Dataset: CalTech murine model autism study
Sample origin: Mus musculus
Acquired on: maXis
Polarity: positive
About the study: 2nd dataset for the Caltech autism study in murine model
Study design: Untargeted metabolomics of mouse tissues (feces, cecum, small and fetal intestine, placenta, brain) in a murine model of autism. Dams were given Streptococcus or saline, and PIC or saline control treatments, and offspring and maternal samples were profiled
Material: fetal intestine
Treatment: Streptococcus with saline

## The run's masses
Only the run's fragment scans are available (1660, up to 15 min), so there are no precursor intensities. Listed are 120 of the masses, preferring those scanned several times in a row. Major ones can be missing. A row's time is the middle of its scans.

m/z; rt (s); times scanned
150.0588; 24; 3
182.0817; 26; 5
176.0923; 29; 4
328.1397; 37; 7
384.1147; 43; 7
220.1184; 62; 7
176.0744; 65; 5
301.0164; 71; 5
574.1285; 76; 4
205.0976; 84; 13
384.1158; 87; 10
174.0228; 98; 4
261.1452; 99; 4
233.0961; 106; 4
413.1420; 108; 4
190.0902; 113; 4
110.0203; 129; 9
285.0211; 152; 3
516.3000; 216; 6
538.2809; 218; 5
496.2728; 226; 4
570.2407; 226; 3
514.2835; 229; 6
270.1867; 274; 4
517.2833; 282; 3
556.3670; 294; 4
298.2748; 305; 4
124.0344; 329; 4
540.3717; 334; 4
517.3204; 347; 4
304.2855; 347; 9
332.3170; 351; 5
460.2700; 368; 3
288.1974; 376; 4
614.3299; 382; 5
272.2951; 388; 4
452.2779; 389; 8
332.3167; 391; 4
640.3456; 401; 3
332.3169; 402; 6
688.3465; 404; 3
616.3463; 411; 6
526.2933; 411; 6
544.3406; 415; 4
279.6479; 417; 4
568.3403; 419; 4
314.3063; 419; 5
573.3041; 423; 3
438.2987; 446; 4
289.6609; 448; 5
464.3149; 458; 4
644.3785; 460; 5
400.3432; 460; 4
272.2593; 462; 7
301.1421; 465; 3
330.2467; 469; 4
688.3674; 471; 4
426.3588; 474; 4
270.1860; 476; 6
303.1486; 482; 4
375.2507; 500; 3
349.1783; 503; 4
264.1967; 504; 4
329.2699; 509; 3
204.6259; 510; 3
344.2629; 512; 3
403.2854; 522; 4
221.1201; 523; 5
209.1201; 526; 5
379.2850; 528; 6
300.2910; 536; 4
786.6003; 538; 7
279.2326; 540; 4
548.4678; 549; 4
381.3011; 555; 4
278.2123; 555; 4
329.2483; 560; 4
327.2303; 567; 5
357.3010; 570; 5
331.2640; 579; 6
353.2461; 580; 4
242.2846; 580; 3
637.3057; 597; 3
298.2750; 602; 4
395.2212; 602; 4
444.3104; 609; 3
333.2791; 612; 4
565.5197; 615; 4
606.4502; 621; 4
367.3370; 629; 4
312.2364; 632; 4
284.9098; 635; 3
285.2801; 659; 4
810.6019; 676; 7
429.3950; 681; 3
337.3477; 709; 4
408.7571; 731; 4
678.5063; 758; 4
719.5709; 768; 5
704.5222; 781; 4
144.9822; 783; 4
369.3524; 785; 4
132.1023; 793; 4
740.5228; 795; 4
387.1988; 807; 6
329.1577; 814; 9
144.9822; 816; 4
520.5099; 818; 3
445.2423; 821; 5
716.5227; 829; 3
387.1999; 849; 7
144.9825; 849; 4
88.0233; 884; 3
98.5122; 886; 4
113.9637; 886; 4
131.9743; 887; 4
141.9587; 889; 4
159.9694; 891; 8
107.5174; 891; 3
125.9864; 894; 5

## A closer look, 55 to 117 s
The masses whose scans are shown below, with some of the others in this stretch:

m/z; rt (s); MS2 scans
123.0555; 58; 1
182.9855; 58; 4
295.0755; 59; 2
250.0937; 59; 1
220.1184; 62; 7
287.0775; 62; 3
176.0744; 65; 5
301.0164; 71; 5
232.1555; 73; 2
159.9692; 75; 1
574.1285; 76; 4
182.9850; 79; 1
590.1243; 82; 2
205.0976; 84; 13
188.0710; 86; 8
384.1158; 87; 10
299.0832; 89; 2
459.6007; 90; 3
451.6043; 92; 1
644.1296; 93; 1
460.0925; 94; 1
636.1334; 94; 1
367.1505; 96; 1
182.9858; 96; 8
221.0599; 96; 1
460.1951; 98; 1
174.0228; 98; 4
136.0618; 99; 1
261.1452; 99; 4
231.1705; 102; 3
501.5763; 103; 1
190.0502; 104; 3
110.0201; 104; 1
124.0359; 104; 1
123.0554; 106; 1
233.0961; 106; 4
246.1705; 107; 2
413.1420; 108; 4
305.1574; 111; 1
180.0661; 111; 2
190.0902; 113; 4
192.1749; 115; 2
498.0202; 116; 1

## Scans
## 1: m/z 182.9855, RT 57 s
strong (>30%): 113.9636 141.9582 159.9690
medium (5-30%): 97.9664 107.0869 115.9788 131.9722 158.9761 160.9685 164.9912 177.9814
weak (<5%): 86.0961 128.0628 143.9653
Reads as inorganic or metal-containing ion. Confidence 0.80.

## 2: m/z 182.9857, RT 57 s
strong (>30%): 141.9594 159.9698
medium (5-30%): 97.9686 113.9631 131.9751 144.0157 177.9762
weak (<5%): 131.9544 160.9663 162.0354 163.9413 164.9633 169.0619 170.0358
Reads as inorganic or metal-containing ion. Confidence 0.80.

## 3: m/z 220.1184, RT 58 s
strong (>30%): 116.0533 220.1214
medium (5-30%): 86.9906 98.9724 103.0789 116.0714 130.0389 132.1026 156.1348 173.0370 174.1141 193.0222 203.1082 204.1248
Mass differences fit CH2O2 to 174.1141. Low-mass fragments fit 132.1026 C6H14NO2+, 116.0714 C5H10NO2+. Formula: undetermined. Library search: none.

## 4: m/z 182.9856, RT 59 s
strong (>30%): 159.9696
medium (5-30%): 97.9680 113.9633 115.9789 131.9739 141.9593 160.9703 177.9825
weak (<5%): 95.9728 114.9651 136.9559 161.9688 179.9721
Reads as inorganic or metal-containing ion. Confidence 0.80.

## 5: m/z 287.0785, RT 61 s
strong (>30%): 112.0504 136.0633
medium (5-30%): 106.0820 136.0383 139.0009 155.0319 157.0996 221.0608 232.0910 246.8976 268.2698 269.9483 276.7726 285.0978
Low-mass fragments fit 112.0504 C4H6N3O+. Formula: undetermined. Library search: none.

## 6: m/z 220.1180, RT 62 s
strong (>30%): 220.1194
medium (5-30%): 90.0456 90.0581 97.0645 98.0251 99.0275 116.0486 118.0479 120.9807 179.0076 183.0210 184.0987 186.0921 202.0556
Best ion formula, uncertain: C9H18NO5+. This scan alone may not settle the call.

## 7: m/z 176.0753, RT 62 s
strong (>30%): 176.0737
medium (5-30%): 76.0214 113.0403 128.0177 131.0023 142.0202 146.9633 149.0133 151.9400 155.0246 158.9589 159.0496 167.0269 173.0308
Best ion formula, uncertain: C7H14NO2S+. This scan alone may not settle the call.

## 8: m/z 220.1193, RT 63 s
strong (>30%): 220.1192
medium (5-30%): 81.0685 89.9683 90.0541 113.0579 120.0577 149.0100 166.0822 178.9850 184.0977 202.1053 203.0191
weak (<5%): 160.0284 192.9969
Best ion formula, uncertain: C9H18NO5+.

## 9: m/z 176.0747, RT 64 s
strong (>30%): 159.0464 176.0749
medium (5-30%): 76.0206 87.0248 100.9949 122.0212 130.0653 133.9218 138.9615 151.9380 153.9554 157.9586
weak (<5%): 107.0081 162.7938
Best ion formula, uncertain: C7H14NO2S+. This scan alone may not settle the call.

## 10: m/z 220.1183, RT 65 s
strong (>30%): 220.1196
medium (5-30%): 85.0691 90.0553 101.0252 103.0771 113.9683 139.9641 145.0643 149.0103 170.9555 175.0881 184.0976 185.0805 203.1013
C9H18NO5+; most likely C9H17NO5 as [M+H]+. No structure assigned.

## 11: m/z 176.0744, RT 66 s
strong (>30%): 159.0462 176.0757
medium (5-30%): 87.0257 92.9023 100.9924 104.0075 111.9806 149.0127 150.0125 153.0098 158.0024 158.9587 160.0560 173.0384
Best ion formula, uncertain: C7H14NO2S+. This scan alone may not settle the call.

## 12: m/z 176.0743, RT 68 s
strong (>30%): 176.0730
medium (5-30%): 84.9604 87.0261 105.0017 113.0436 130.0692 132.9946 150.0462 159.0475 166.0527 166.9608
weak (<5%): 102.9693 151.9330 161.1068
C7H14NO2S+; most likely C7H13NO2S as [M+H]+. No structure assigned. Confidence 0.75.
Assigned peaks:
- 87.0261: C4H7S+ (loss of C3H7NO2)
- 105.0017: C3H5O2S+ (loss of C4H9N)
- 130.0692: C6H12NS+ (loss of CH2O2)
- 159.0475: C7H11O2S+ (loss of NH3)
- 176.0730: precursor

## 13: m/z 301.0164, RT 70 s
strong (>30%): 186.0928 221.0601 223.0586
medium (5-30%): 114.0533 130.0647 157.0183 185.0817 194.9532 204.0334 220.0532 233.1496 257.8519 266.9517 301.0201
Mass differences fit SO3 to 221.0601. Formula: undetermined. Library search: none.

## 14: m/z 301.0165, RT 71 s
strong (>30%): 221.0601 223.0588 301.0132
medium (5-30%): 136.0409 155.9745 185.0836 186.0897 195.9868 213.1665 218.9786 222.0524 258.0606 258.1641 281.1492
Mass differences fit SO3 to 221.0601. Formula: undetermined. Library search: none.

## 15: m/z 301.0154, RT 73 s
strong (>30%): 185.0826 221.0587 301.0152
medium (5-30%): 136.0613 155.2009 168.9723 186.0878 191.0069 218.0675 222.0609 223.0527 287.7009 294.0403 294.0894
Mass differences fit SO3 to 221.0587. Formula: undetermined. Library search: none.

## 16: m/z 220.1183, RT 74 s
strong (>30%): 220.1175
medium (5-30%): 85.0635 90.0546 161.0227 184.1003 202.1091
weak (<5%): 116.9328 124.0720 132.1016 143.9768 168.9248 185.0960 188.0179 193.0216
[M+H]+ of C9H17NO5; a weak lead is pantothenic acid, CC(C)(CO)C(O)C(=O)NCCC(=O)O or something close to it.

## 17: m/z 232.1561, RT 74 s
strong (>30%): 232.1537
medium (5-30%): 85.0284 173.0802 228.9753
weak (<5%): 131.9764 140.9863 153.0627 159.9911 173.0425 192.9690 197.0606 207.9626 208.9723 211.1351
The ion is C11H22NO4+. This scan alone may not settle the call.

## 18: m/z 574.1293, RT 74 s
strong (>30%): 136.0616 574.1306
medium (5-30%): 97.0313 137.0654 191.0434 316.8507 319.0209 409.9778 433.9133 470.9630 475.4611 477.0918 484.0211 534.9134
Best ion formula, uncertain: C19H25N7O12P+. Confidence 0.53.
Ranked candidates for C19H24N7O12P [M+H]+:
- Nc1ncnc2c1ncn2C1OC(CO)C(OP(=O)(O)OCC2OC(n3ccc(=O)[nH]c3=O)C(O)C2O)C1O 21%
- Uridylyladenosine, Nc1ncnc2c1ncn2C1OC(COP(=O)(O)OC2C(CO)OC(n3ccc(=O)[nH]c3=O)C2O)C(O)C1O 9%
- Nc1ncnc2c1ncn2C1OC(CC2(n3ccc(=O)[nH]c3=O)OC(COP(=O)(O)O)C(O)C2O)C(O)C1O 4%
- Nc1ncnc2c1ncn2C1OC(COP(=O)(O)OC2C(O)C(CO)OC2n2ccc(O)nc2=O)C(O)C1O 4%
- Nc1ncnc2c1ncn2C1OC(CC(OP(=O)(O)O)C2OC(n3ccc(=O)[nH]c3=O)C(O)C2O)C(O)C1O 3%
- other 59%
Assigned peaks:
- 191.0434: C2H12N2O6P+
- 574.1306: precursor

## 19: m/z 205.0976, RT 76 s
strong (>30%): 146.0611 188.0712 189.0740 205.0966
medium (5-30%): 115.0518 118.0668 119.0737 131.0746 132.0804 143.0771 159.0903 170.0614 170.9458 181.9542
[M+H]+ of C11H12N2O2, probably Tryptophan, NC(Cc1c[nH]c2ccccc12)C(=O)O. This scan alone may not settle the call. Confidence 0.87.
Ranked candidates for C11H12N2O2 [M+H]+:
- Tryptophan, NC(Cc1c[nH]c2ccccc12)C(=O)O 87%
- other 13%
Assigned peaks:
- 132.0804: C9H10N+ from *Cc1c[nH]c2ccccc12
- 146.0611: C9H8NO+ (loss of C2H5NO)
- 170.0614: C11H8NO+ (loss of H2O + NH3)
- 188.0712: C11H10NO2+ (loss of NH3)
- 205.0966: precursor

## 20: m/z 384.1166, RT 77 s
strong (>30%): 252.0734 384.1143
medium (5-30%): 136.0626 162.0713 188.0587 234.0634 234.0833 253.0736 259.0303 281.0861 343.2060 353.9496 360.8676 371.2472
[M+H]+ of C14H17N5O8; best candidate, uncertain: S-N6-succinyladenosine, O=C(O)CC(Nc1ncnc2c1ncn2C1OC(CO)C(O)C1O)C(=O)O. Confidence 0.55.
Ranked candidates for C14H17N5O8 [M+H]+:
- S-N6-succinyladenosine, O=C(O)CC(Nc1ncnc2c1ncn2C1OC(CO)C(O)C1O)C(=O)O 55%
- other 45%
Assigned peaks:
- 136.0626: C5H6N5+
- 234.0634: C9H8N5O3+
- 234.0833: C6H12N5O5+
- 252.0734: C9H10N5O4+
- 253.0736: C13H9N4O2+
- 259.0303: C7H7N4O7+
- 384.1143: precursor

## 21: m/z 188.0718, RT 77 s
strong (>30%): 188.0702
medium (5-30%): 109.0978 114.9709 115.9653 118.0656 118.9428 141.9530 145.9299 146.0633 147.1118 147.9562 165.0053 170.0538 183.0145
Appears at about the same time as scan 19, and together they fit one molecule, C11H12N2O2, as [M+H]+ there and [M+H-NH3]+ here. The ion is then C11H10NO2+.

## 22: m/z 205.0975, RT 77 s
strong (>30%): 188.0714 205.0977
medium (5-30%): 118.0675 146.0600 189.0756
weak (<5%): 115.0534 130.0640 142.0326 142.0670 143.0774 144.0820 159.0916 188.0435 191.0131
[M+H]+ of C11H12N2O2, probably Tryptophan, NC(Cc1c[nH]c2ccccc12)C(=O)O. This scan alone may not settle the call. Confidence 0.87.
Ranked candidates for C11H12N2O2 [M+H]+:
- Tryptophan, NC(Cc1c[nH]c2ccccc12)C(=O)O 87%
- other 13%
Assigned peaks:
- 146.0600: C9H8NO+ (loss of C2H5NO)
- 159.0916: C10H11N2+ tryptophan immonium
- 188.0714: C11H10NO2+ (loss of NH3)
- 205.0977: precursor

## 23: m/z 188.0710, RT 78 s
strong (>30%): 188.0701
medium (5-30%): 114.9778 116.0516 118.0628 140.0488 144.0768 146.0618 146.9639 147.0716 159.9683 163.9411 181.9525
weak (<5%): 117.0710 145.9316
Elutes with scan 19, and together they fit one molecule, C11H12N2O2, as [M+H]+ there and [M+H-NH3]+ here. That would make the ion C11H10NO2+.

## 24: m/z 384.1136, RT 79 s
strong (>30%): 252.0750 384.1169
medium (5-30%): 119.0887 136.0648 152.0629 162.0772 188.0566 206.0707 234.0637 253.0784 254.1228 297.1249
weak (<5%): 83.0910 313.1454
[M+H]+ of C14H17N5O8; best candidate, uncertain: S-N6-succinyladenosine, O=C(O)CC(Nc1ncnc2c1ncn2C1OC(CO)C(O)C1O)C(=O)O. Confidence 0.54.
Ranked candidates for C14H17N5O8 [M+H]+:
- S-N6-succinyladenosine, O=C(O)CC(Nc1ncnc2c1ncn2C1OC(CO)C(O)C1O)C(=O)O 54%
- other 46%
Assigned peaks:
- 206.0707: C13H8N3+
- 252.0750: C11H12N2O5+•
- 384.1169: precursor

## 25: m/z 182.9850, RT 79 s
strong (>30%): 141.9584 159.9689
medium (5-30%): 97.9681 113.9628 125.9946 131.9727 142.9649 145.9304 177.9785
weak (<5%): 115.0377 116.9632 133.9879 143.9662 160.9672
Reads as inorganic or metal-containing ion. Confidence 0.80.

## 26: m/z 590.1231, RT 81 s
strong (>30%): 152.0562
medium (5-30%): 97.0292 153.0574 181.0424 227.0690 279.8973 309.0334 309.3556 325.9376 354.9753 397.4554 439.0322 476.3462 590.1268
Best ion formula, uncertain: C19H25N7O13P+. Confidence 0.58.
Ranked candidates for C19H24N7O13P [M+H]+:
- Nc1nc2c(ncn2C2OC(COP(=O)(O)OCC3OC(n4ccc(=O)[nH]c4=O)C(O)C3O)C(O)C2O)c(=O)[nH]1 22%
- Nc1nc2c(ncn2C2OC(CO)C(OP(=O)(O)OCC3OC(n4ccc(=O)[nH]c4=O)C(O)C3O)C2O)c(=O)[nH]1 10%
- Nc1nc2c(ncn2C2OC(COP(=O)(O)OC3C(CO)OC(n4ccc(=O)[nH]c4=O)C3O)C(O)C2O)c(=O)[nH]1 5%
- Nc1nc2c(ncn2C2OC(CO)C(O)C2OP(=O)(O)OC2C(O)C(CO)OC2n2ccc(=O)[nH]c2=O)c(=O)[nH]1 4%
- other 59%
Assigned peaks:
- 97.0292: C5H5O2+
- 590.1268: precursor

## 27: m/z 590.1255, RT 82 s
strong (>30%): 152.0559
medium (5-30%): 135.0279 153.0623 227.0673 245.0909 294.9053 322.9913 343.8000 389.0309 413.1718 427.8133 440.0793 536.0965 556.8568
C19H25N7O13P+; most likely C19H24N7O13P as [M+H]+. No structure assigned. Confidence 0.74. Class: Purine nucleotides.
Ranked candidates for C19H24N7O13P [M+H]+:
- Nc1nc2c(ncn2C2OC(CO)C(OP(=O)(O)OCC3OC(n4ccc(=O)[nH]c4=O)C(O)C3O)C2O)c(=O)[nH]1 18%
- N=c1nc(O)c2ncn(C3OC(COP(=O)(O)OC4C(O)C(CO)OC4n4ccc(O)nc4=O)C(O)C3O)c2[nH]1 14%
- Nc1nc2c(ncn2C2OC(COP(=O)(O)OC3C(CO)OC(n4ccc(=O)[nH]c4=O)C3O)C(O)C2O)c(=O)[nH]1 9%
- Nc1nc2c(ncn2C2OC(CO)C(OP(=O)(O)OC3C(O)C(CO)OC3n3ccc(=O)[nH]c3=O)C2O)c(=O)[nH]1 7%
- Nc1nc2c(ncn2C2OC(CO)C(O)C2OP(=O)(O)OC2C(CO)OC(n3ccc(=O)[nH]c3=O)C2O)c(=O)[nH]1 7%
- other 45%
Assigned peaks:
- 152.0559: C4H10NO5+
- 536.0965: C19H19N7O10P+ (loss of 3 H2O)

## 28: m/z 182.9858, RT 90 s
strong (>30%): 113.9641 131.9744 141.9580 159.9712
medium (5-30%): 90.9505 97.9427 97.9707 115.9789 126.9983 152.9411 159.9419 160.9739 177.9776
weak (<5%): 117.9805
Reads as inorganic or metal-containing ion. Confidence 0.80.

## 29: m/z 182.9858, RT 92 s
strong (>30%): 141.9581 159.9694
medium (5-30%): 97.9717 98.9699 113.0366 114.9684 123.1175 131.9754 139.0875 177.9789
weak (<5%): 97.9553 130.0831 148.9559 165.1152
Reads as inorganic or metal-containing ion. Confidence 0.80.

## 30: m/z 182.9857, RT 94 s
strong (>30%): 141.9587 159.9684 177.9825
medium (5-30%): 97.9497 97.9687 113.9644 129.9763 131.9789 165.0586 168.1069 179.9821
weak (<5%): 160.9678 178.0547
Reads as inorganic or metal-containing ion. Confidence 0.80.

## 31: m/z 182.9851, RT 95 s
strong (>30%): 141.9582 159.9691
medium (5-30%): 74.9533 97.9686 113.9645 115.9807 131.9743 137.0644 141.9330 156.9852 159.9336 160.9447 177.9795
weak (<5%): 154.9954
Reads as inorganic or metal-containing ion. Confidence 0.80.

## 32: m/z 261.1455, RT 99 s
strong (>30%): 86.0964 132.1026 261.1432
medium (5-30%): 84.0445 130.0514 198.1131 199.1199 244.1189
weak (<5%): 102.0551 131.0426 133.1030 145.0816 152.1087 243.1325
[M+H]+ of C11H20N2O5. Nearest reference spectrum gamma-Glutamylleucine, CC(C)CC(N=C(O)CCC(N)C(=O)O)C(=O)O; the fit is partial, so an isomer is as likely.
Assigned peaks:
- 84.0445: C4H6NO+
- 86.0964: C5H12N+
- 102.0551: C4H8NO2+
- 132.1026: C6H14NO2+
- 198.1131: C10H16NO3+ (loss of CH5NO2)
- 244.1189: C11H18NO5+ (loss of NH3)
- 261.1432: precursor

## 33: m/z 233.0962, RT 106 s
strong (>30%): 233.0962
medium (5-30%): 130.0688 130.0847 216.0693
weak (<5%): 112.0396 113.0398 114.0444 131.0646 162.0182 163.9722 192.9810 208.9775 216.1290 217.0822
The ion is C9H17N2O3S+. Confidence 0.95.
Assigned peaks:
- 112.0396: C5H6NO2+
- 113.0398: C9H5+
- 130.0688: C6H12NS+
- 131.0646: C5H11N2S+
- 216.0693: C9H14NO3S+ (loss of NH3)
- 233.0962: precursor

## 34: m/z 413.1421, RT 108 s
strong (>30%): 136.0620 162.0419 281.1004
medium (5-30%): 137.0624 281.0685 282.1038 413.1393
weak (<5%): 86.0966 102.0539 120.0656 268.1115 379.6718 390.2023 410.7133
[M+H]+ of C15H20N6O8: N6-Threonylcarbamoyladenosine, CC(O)C(NC(=O)Nc1ncnc2c1ncn2C1OC(CO)C(O)C1O)C(=O)O, or an isomer much like it. Confidence 0.91.
Ranked candidates for C15H20N6O8 [M+H]+:
- N6-Threonylcarbamoyladenosine, CC(O)C(NC(=O)Nc1ncnc2c1ncn2C1OC(CO)C(O)C1O)C(=O)O 36%
- other 64%
Assigned peaks:
- 136.0620: C5H6N5+
- 162.0419: C6H4N5O+
- 281.0685: C14H9N4O3+
- 281.1004: C10H13N6O4+
- 413.1393: precursor

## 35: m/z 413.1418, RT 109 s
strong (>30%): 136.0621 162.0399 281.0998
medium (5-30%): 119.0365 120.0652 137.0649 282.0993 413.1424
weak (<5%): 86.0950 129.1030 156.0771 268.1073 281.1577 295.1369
[M+H]+ of C15H20N6O8. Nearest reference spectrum N6-Threonylcarbamoyladenosine, CC(O)C(NC(=O)Nc1ncnc2c1ncn2C1OC(CO)C(O)C1O)C(=O)O; the fit is partial, so an isomer is as likely.
Assigned peaks:
- 120.0652: C4H10NO3+
- 136.0621: C5H6N5+
- 162.0399: C5H8NO5+
- 281.0998: C10H13N6O4+
- 413.1424: precursor

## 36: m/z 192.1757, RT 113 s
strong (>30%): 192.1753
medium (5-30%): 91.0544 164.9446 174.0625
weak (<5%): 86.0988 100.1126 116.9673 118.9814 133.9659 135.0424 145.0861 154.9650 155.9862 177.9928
The ion is C13H22N+. This scan alone may not settle the call.

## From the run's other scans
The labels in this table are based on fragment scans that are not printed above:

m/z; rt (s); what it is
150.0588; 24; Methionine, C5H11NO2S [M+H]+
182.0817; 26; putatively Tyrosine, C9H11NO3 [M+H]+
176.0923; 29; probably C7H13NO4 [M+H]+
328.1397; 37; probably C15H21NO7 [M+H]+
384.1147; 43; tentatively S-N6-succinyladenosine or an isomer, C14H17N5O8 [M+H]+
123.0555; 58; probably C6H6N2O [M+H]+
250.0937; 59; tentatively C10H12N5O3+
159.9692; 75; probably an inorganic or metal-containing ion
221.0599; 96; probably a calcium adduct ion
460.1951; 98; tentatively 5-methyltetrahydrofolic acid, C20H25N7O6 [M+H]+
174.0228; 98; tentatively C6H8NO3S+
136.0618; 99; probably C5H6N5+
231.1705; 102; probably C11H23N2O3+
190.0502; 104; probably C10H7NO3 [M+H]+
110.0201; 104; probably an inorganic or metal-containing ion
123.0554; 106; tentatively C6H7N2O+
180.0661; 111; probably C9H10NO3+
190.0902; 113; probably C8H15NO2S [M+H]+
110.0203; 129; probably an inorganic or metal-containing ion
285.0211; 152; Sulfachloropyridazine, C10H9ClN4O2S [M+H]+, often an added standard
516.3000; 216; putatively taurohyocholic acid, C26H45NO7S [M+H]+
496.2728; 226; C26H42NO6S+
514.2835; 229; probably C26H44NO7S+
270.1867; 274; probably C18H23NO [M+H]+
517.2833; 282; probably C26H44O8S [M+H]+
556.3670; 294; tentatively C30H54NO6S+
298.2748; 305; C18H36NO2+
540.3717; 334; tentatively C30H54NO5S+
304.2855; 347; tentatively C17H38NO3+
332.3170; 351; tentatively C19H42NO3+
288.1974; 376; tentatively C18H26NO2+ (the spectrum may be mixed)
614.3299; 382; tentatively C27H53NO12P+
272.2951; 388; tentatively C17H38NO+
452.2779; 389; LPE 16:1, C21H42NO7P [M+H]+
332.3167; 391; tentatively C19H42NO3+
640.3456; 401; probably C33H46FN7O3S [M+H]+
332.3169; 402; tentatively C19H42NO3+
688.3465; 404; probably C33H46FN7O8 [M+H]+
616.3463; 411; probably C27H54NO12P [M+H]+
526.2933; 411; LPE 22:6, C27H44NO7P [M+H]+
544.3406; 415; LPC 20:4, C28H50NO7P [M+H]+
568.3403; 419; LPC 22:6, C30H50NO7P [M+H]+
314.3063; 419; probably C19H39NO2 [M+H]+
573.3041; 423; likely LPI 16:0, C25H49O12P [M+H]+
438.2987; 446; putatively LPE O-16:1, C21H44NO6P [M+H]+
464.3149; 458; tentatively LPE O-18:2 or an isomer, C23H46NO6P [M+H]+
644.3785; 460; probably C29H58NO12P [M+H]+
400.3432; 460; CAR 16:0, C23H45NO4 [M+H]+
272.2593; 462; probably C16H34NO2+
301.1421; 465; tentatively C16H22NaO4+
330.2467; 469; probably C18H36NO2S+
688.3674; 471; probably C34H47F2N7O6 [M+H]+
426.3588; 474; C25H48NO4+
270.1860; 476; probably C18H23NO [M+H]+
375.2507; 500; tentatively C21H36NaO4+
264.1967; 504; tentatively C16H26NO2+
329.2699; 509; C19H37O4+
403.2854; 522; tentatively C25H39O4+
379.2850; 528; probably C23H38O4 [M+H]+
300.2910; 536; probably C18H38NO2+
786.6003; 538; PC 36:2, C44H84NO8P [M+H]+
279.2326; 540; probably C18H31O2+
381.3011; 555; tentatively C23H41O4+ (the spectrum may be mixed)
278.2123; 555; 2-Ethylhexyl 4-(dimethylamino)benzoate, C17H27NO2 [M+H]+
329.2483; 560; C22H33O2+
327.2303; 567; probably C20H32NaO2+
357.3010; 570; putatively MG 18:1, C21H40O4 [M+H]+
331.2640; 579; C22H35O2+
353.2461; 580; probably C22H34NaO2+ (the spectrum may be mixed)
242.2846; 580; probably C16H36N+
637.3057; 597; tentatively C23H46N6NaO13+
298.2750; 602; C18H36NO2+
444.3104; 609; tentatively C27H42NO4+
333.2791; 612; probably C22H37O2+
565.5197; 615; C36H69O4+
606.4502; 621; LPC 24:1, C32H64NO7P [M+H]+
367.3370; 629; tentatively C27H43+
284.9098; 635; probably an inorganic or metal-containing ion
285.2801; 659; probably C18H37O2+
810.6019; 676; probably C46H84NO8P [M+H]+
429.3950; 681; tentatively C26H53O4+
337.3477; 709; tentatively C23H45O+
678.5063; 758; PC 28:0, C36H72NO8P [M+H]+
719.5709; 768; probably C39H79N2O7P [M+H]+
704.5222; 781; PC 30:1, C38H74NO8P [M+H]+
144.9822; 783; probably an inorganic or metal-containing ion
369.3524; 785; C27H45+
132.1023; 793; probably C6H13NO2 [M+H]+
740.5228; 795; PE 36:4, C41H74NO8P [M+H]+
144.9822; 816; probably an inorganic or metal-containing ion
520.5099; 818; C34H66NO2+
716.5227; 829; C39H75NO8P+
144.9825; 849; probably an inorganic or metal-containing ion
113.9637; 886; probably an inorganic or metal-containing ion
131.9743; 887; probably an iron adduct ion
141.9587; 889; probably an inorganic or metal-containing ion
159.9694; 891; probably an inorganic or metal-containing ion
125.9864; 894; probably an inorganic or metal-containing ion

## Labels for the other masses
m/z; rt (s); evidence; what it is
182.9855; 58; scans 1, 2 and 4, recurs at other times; probably an inorganic or metal-containing ion (perhaps background, or a peak's tail)
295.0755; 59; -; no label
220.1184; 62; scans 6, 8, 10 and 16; tentatively pantothenic acid or an isomer, C9H17NO5 [M+H]+
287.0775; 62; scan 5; no label
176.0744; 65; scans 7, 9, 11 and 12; probably C7H13NO2S [M+H]+
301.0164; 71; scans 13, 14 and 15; no label
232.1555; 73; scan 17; probably C11H22NO4+
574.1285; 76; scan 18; tentatively C19H25N7O12P+
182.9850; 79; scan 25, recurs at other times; probably an inorganic or metal-containing ion (perhaps background, or a peak's tail)
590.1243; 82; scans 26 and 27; probably C19H24N7O13P [M+H]+
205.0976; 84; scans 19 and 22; likely Tryptophan, C11H12N2O2 [M+H]+
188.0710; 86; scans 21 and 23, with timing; probably [M+H-NH3]+ of the molecule that gives 205.0976 (likely Tryptophan)
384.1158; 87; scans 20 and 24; tentatively S-N6-succinyladenosine, C14H17N5O8 [M+H]+
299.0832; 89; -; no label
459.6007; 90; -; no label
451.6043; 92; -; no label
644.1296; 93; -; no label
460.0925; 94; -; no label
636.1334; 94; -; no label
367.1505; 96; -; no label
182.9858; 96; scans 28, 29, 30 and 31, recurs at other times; probably an inorganic or metal-containing ion (perhaps background, or a peak's tail)
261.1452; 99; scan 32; tentatively gamma-Glutamylleucine or an isomer, C11H20N2O5 [M+H]+
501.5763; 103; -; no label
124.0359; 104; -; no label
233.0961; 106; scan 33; C9H17N2O3S+
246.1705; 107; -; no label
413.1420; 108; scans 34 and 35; N6-Threonylcarbamoyladenosine or an isomer, C15H20N6O8 [M+H]+
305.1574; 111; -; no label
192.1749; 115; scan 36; probably C13H22N+
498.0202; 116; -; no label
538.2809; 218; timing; probably [M+Na]+ of the molecule that gives 516.3000 (putatively taurohyocholic acid)
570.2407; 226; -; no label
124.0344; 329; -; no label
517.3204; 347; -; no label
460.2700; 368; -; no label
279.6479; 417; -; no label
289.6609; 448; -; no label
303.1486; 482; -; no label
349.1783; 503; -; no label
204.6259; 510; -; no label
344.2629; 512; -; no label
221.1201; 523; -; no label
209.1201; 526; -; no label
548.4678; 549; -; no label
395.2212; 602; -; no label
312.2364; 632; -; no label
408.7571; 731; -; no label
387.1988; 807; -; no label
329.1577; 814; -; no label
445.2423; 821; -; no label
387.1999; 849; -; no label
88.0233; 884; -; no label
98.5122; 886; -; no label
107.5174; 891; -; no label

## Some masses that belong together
- At 84 s, 2 masses probably come from one molecule, likely Tryptophan (C11H12N2O2): 205.0976 [M+H]+ and 188.0710 [M+H-NH3]+.
- At 216 s, 2 masses probably come from one molecule, putatively taurohyocholic acid (C26H45NO7S): 516.3000 [M+H]+ and 538.2809 [M+Na]+.